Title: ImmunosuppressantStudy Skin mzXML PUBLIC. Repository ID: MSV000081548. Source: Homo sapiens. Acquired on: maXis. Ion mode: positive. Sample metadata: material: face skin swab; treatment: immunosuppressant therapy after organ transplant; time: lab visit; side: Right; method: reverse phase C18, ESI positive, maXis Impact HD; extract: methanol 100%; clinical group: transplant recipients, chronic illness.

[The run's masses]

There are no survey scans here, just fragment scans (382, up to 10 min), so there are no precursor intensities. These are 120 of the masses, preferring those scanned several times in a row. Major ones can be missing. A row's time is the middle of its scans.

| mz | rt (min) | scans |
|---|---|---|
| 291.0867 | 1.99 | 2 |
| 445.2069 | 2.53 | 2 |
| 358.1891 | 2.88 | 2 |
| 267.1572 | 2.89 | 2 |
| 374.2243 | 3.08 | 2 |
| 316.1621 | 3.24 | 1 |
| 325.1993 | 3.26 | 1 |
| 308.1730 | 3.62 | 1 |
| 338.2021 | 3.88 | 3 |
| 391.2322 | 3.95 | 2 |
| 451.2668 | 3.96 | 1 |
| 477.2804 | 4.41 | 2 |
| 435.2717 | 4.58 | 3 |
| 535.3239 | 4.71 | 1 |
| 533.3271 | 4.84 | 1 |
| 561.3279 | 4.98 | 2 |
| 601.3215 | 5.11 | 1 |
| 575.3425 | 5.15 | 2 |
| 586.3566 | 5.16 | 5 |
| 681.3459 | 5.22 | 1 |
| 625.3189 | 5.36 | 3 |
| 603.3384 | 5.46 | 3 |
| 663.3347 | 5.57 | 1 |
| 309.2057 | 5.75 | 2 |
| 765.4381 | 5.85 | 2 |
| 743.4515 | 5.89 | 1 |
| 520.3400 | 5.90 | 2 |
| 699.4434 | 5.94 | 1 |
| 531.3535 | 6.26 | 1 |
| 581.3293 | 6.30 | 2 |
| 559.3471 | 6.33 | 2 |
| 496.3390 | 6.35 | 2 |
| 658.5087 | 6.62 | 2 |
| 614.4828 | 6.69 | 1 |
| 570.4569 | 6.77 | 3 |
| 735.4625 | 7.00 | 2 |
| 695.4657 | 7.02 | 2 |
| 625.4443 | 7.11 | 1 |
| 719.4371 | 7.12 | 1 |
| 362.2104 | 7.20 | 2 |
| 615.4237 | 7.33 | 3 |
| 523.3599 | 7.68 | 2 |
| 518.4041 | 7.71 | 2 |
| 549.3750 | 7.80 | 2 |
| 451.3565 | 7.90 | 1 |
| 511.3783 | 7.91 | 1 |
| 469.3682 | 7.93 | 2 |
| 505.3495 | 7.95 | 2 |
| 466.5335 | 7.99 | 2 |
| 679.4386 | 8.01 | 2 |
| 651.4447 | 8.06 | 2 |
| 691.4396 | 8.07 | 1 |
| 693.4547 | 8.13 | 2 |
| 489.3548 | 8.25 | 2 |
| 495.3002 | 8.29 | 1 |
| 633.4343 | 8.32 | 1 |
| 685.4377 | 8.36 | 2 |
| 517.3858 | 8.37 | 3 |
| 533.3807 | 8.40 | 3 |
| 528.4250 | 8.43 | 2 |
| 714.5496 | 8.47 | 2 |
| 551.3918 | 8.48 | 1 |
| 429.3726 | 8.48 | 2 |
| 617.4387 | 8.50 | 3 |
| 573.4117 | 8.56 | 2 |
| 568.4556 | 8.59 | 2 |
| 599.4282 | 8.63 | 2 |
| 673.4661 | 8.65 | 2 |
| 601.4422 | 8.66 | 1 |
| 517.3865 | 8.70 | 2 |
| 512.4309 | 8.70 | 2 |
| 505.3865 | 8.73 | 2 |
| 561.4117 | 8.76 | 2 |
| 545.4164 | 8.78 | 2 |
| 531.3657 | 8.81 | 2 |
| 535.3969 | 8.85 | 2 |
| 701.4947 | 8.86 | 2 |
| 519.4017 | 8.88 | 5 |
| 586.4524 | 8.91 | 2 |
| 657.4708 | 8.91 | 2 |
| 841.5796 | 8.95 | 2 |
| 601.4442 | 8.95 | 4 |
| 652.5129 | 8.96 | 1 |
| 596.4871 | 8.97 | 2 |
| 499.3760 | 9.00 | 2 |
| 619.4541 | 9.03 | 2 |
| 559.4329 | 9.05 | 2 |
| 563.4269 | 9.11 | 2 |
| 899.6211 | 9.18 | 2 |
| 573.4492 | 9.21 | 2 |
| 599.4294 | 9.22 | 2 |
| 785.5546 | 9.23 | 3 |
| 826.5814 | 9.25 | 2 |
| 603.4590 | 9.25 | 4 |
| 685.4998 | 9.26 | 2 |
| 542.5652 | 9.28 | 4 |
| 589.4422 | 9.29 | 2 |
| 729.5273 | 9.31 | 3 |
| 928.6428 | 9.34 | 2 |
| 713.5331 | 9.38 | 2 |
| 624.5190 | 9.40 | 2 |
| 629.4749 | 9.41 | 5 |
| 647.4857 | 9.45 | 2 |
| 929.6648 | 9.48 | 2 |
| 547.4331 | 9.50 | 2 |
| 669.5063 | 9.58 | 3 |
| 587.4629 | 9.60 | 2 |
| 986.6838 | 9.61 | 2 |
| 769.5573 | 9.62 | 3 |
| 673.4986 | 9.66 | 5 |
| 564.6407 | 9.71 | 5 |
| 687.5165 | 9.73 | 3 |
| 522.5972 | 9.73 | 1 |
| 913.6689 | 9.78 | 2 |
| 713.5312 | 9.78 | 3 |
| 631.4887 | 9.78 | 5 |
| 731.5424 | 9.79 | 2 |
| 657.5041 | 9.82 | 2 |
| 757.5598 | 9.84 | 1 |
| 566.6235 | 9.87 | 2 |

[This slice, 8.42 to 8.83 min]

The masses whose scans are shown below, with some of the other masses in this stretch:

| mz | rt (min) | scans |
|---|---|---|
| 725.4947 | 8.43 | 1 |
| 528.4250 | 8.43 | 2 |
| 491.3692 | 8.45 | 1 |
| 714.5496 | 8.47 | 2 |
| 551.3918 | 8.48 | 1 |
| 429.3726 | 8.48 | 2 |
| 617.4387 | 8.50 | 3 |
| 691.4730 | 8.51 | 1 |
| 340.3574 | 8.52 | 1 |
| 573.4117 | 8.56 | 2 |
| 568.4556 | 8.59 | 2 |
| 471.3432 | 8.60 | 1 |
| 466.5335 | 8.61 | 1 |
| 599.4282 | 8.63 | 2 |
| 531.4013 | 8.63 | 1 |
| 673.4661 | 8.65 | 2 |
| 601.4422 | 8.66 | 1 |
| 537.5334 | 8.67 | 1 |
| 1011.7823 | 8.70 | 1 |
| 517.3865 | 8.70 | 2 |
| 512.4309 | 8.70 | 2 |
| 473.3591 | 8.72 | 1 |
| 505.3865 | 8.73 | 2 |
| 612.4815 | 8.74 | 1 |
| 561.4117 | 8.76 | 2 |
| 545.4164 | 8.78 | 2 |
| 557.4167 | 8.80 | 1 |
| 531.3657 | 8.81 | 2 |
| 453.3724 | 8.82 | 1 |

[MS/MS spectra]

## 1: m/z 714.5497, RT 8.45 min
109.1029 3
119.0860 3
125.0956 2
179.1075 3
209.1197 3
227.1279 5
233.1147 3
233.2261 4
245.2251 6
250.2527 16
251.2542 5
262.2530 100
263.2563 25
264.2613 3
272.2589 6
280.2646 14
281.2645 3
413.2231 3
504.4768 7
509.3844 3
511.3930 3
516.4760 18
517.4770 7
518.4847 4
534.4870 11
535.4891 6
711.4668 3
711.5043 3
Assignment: Tentatively the lipid HexCer 34:2;O3 (C40H75NO9, [M+H]+). (p = 0.51).
Peak assignments: 535.4891 C38H63O+ | 534.4870 C34H64NO3+ | 516.4760 C34H62NO2+ | 504.4768 C33H62NO2+ | 280.2646 C18H34NO+ | 272.2589 C16H34NO2+ | 262.2530 C18H32N+ | 250.2527 C17H32N+ | 245.2251 C18H29+ | 227.1279 C12H19O4+

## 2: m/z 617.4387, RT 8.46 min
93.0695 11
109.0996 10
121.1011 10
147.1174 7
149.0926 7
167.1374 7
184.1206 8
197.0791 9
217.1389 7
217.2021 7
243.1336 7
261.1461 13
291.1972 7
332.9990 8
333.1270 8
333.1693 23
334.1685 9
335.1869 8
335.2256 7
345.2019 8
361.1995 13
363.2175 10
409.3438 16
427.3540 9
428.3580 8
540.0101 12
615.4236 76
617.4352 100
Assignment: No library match. Candidate ion formulas, none certain: C35H62NaO7+, score 0.19. Low-mass fragments fit 147.1174 C11H15+, 121.1011 C9H13+, 93.0695 C7H9+.

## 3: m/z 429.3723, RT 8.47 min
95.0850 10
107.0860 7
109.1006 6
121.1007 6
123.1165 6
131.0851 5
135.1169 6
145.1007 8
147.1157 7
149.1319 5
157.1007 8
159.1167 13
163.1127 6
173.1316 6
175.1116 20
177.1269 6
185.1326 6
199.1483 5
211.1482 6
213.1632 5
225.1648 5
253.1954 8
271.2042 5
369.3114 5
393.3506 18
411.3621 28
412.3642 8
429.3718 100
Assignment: Tentatively CCC(CCC(C)C1CCC2C3C(=O)C=C4CC(O)CCC4(C)C3CCC12C)C(C)C or a related isomer (C29H48O2, [M+H]+). (p = 0.50). Likely class: Steroids and steroid derivatives.
Peak assignments: 429.3718 precursor | 411.3621 C29H47O+ | 393.3506 C29H45+ | 271.2042 C19H27O+ | 225.1648 C17H21+ | 213.1632 C16H21+ | 211.1482 C16H19+ | 199.1483 C15H19+ | 185.1326 C14H17+ | 177.1269 C12H17O+ | 175.1116 C12H15O+ | 173.1316 C13H17+ | 163.1127 C11H15O+ | 159.1167 C12H15+ | 157.1007 C12H13+ | 149.1319 C11H17+ | 145.1007 C11H13+ | 135.1169 C10H15+ | 131.0851 C10H11+ | 123.1165 C9H15+ | 121.1007 C9H13+ | 109.1006 C8H13+ | 107.0860 C8H11+ | 95.0850 C7H11+
Ranked candidates for C29H48O2 [M+H]+: CCC(CCC(C)C1CCC2C3C(=O)C=C4CC(O)CCC4(C)C3CCC12C)C(C)C: 0.24 | 6alpha-hydroxystigmast-4-en-3-one, CCC(CCC(C)C1CCC2C3CC(O)C4=CC(=O)CCC4(C)C3CCC12C)C(C)C: 0.10 | CCC(CCC(C)C1CCC2C3C(C=O)=C4CC(O)CCC4(C)C3CCC12C)C(C)C: 0.05 | something else: 0.61

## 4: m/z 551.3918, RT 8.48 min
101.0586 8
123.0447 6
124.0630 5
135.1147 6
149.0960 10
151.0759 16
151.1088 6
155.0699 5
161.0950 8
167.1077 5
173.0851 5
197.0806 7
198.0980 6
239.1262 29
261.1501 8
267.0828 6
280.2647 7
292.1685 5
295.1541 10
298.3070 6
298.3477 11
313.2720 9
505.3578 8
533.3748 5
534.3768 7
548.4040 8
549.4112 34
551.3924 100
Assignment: Ion formula C30H56NaO7+; adduct and structure open. This ion alone may not settle the call.

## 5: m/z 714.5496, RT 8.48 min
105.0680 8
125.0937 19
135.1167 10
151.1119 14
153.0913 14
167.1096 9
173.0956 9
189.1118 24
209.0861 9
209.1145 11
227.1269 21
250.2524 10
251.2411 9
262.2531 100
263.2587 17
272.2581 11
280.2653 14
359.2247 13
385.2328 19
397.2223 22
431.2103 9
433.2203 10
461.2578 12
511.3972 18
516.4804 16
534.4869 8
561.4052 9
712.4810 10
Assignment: Likely the lipid HexCer 34:2;O3 (C40H75NO9, [M+H]+). (p = 0.74).
Peak assignments: 534.4869 C34H64NO3+ | 516.4804 C34H62NO2+ | 511.3972 C30H55O6+ | 359.2247 C25H29NO+• | 280.2653 C18H34NO+ | 272.2581 C16H34NO2+ | 262.2531 C18H32N+ | 250.2524 C17H32N+ | 227.1269 C12H19O4+ | 189.1118 C9H17O4+ | 173.0956 C12H13O+ | 153.0913 C9H13O2+ | 151.1119 C10H15O+ | 135.1167 C10H15+

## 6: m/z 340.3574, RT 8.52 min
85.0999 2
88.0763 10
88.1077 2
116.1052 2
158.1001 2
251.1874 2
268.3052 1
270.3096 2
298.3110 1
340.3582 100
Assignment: Ion formula C22H46NO+; adduct and structure open.

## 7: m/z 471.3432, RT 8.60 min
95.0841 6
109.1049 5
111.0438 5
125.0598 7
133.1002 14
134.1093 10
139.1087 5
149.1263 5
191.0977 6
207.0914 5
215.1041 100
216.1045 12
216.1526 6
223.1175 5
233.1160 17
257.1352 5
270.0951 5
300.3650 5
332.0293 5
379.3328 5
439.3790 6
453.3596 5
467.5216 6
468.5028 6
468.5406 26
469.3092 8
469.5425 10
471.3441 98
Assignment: Ion formula probably C28H48NaO4+. This ion alone may not settle the call. (p = 0.62).
Peak assignments: 471.3441 precursor | 215.1041 C12H16NaO2+ | 139.1087 C7H16NaO+ | 134.1093 C10H14+• | 133.1002 C10H13+ | 125.0598 C7H9O2+ | 111.0438 C6H7O2+

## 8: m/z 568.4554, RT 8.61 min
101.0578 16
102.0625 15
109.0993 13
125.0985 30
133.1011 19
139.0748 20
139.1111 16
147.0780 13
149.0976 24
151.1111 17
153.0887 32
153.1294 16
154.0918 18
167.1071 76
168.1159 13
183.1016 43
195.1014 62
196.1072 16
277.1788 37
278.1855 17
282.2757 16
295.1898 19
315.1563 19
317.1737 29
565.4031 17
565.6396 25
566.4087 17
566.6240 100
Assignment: Ion formula probably C33H62NO6+. A better scan would help confirm this. Much of the strong signal is not assigned to this ion.

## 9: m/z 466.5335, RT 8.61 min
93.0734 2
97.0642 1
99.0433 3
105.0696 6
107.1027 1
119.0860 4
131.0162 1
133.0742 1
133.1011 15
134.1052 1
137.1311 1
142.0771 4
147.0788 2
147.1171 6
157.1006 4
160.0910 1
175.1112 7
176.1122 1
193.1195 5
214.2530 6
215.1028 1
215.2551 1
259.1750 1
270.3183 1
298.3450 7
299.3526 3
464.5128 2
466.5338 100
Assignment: Ion formula probably C32H68N+.

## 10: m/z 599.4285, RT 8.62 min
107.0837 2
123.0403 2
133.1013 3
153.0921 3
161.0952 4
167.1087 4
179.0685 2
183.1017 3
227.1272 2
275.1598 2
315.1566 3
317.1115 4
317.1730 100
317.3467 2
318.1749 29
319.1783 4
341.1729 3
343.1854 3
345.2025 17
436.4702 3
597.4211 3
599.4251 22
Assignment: Ion formula probably C35H60NaO6+. (p = 0.66).
Peak assignments: 345.2025 C19H30NaO4+ | 161.0952 C11H13O+

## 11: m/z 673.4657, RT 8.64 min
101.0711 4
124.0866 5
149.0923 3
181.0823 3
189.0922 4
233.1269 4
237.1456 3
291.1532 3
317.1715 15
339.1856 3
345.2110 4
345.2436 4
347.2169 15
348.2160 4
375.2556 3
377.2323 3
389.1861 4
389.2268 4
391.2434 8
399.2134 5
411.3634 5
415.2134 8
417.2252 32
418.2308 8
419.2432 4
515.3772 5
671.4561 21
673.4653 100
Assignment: Ion formula probably C38H66NaO8+. (p = 0.55).
Peak assignments: 673.4653 precursor | 417.2252 C22H34NaO6+ | 411.3634 C29H47O+ | 399.2134 C22H32NaO5+ | 391.2434 C21H36NaO5+ | 375.2556 C23H35O4+ | 345.2436 C22H33O3+ | 317.1715 C17H26NaO4+ | 237.1456 C12H22NaO3+ | 189.0922 C12H13O2+

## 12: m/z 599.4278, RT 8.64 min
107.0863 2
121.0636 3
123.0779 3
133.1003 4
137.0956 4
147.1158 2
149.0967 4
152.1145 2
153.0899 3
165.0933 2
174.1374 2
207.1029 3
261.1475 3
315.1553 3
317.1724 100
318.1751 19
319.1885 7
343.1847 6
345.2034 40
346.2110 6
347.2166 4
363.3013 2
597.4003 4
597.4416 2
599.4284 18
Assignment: Ion formula probably C35H60NaO6+. (p = 0.66).
Peak assignments: 599.4284 precursor | 345.2034 C19H30NaO4+ | 317.1724 C17H26NaO4+

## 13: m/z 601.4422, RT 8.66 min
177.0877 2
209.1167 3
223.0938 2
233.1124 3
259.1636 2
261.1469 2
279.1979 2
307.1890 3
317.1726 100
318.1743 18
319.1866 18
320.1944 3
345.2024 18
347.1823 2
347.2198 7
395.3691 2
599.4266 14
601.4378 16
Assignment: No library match. Candidate ion formulas, none certain: C32H61N2O8+, score 0.09.

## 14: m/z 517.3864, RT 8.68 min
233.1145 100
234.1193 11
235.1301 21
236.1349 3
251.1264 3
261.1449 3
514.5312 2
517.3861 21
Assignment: Ion C30H54NaO5+, likely [M+Na]+ of C30H54O5; structure open. (p = 0.88).
Peak assignments: 517.3861 precursor | 235.1301 C12H20NaO3+ | 233.1145 C12H18NaO3+

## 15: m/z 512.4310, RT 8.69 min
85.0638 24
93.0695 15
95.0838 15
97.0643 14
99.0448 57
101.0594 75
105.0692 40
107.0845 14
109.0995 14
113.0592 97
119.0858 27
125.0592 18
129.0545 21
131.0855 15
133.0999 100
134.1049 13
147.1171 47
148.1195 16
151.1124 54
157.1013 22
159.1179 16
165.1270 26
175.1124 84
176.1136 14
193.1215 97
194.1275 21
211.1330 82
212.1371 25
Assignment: Elutes with scan 14, and together they fit one molecule, C30H54O5, as [M+Na]+ there and [M+NH4]+ here. The ion is then C30H58NO5+.
Peak assignments: 211.1330 C12H19O3+ | 193.1215 C12H17O2+ | 175.1124 C12H15O+ | 165.1270 C11H17O+ | 159.1179 C12H15+ | 157.1013 C12H13+ | 151.1124 C10H15O+ | 147.1171 C11H15+ | 131.0855 C10H11+ | 129.0545 C6H9O3+ | 125.0592 C7H9O2+ | 119.0858 C9H11+ | 113.0592 C6H9O2+ | 105.0692 C8H9+ | 101.0594 C5H9O2+ | 99.0448 C5H7O2+ | 97.0643 C6H9O+ | 93.0695 C7H9+ | 85.0638 C5H9O+

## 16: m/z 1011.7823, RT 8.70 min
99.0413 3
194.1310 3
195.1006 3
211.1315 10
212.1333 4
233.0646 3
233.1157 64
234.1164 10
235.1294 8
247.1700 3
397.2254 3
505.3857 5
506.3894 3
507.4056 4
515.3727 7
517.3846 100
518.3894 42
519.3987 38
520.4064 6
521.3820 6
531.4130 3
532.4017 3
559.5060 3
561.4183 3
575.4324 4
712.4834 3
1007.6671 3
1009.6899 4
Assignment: Elutes with scan 14, and together they fit one molecule, C30H54O5, as [M+Na]+ there and [2M+Na]+ here. So this ion is probably C60H108NaO10+.
Peak assignments: 575.4324 C35H59O6+ | 235.1294 C12H20NaO3+ | 233.1157 C12H18NaO3+ | 211.1315 C10H20NaO3+

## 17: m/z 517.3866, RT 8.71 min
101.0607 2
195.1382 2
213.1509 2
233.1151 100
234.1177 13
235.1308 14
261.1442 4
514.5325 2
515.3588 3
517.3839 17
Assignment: Ion C30H54NaO5+, likely [M+Na]+ of C30H54O5; structure open. (p = 0.87).
Peak assignments: 517.3839 precursor | 235.1308 C12H20NaO3+ | 233.1151 C12H18NaO3+

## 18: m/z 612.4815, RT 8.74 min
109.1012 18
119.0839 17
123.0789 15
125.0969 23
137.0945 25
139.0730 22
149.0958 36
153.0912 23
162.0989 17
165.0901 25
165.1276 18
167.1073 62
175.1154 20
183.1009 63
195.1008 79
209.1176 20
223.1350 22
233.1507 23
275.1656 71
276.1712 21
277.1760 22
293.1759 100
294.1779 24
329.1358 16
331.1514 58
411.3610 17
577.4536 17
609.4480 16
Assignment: Ion formula probably C35H66NO7+. A better scan would help confirm this. (p = 0.72).
Peak assignments: 293.1759 C17H25O4+ | 275.1656 C17H23O3+ | 223.1350 C16H17N+• | 209.1176 C12H17O3+ | 195.1008 C11H15O3+ | 183.1009 C10H15O3+ | 167.1073 C10H15O2+ | 165.1276 C11H17O+ | 165.0901 C10H13O2+ | 153.0912 C9H13O2+ | 149.0958 C10H13O+ | 125.0969 C8H13O+ | 109.1012 C8H13+

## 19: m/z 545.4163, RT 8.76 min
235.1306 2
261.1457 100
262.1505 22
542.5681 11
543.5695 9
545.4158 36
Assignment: Ion formula probably C32H58NaO5+. (p = 0.80).
Peak assignments: 545.4158 precursor | 261.1457 C14H22NaO3+

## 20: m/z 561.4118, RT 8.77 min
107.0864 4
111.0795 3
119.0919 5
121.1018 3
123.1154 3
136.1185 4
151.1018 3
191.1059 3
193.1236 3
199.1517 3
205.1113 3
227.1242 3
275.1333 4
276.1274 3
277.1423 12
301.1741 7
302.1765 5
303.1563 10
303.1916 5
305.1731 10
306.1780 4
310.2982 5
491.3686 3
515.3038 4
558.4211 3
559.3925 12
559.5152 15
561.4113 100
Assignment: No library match. Formula: undetermined. Low-mass fragments fit 121.1018 C9H13+, 107.0864 C8H11+.

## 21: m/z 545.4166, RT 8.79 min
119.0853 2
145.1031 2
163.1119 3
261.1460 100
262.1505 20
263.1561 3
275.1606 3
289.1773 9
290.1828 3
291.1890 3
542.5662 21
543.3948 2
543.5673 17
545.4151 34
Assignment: Ion formula probably C32H58NaO5+. (p = 0.80).
Peak assignments: 545.4151 precursor | 289.1773 C16H26NaO3+ | 261.1460 C14H22NaO3+

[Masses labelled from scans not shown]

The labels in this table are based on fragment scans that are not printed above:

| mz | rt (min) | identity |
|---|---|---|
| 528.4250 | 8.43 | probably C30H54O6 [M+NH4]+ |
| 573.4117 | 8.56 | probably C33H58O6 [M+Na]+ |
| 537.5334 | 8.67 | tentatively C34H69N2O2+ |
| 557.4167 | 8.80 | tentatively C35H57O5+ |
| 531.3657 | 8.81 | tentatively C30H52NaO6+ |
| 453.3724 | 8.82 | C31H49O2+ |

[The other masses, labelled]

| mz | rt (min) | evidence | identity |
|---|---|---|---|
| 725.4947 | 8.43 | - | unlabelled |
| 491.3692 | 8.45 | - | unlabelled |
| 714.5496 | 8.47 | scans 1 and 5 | likely HexCer 34:2;O3, C40H75NO9 [M+H]+ |
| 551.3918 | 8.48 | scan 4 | probably C30H56NaO7+ |
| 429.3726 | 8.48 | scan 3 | tentatively CCC(CCC(C)C1CCC2C3C(=O)C=C4CC(O)CCC4(C)C3CCC12C)C(C)C or an isomer, C29H48O2 [M+H]+ |
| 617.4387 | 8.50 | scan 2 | unlabelled |
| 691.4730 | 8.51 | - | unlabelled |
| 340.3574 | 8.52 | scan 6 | probably C22H46NO+ |
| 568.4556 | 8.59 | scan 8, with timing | probably [M+NH4]+ of the molecule that gives 573.4117 (C33H58O6) |
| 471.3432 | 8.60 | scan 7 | tentatively C28H48NaO4+ |
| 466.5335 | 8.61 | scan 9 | tentatively C32H68N+ |
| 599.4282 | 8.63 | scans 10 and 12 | tentatively C35H60NaO6+ |
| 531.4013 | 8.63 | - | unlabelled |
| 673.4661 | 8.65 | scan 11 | tentatively C38H66NaO8+ |
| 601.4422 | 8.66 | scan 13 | unlabelled |
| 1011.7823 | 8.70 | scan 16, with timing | probably [2M+Na]+ of the molecule that gives 517.3865 (C30H54O5) |
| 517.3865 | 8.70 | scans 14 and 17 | probably C30H54O5 [M+Na]+ |
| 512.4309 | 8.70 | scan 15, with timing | probably [M+NH4]+ of the molecule that gives 517.3865 (C30H54O5) |
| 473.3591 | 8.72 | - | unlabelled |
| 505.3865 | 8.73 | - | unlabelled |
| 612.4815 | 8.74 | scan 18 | tentatively C35H66NO7+ |
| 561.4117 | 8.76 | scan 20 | unlabelled |
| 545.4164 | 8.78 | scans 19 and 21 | tentatively C32H58NaO5+ |

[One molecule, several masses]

- At 8.56 min, 2 masses probably come from one molecule, C33H58O6: 573.4117 [M+Na]+ and 568.4556 [M+NH4]+.
- At 8.70 min, 3 masses probably come from one molecule, C30H54O5: 517.3865 [M+Na]+, 512.4309 [M+NH4]+ and 1011.7823 [2M+Na]+.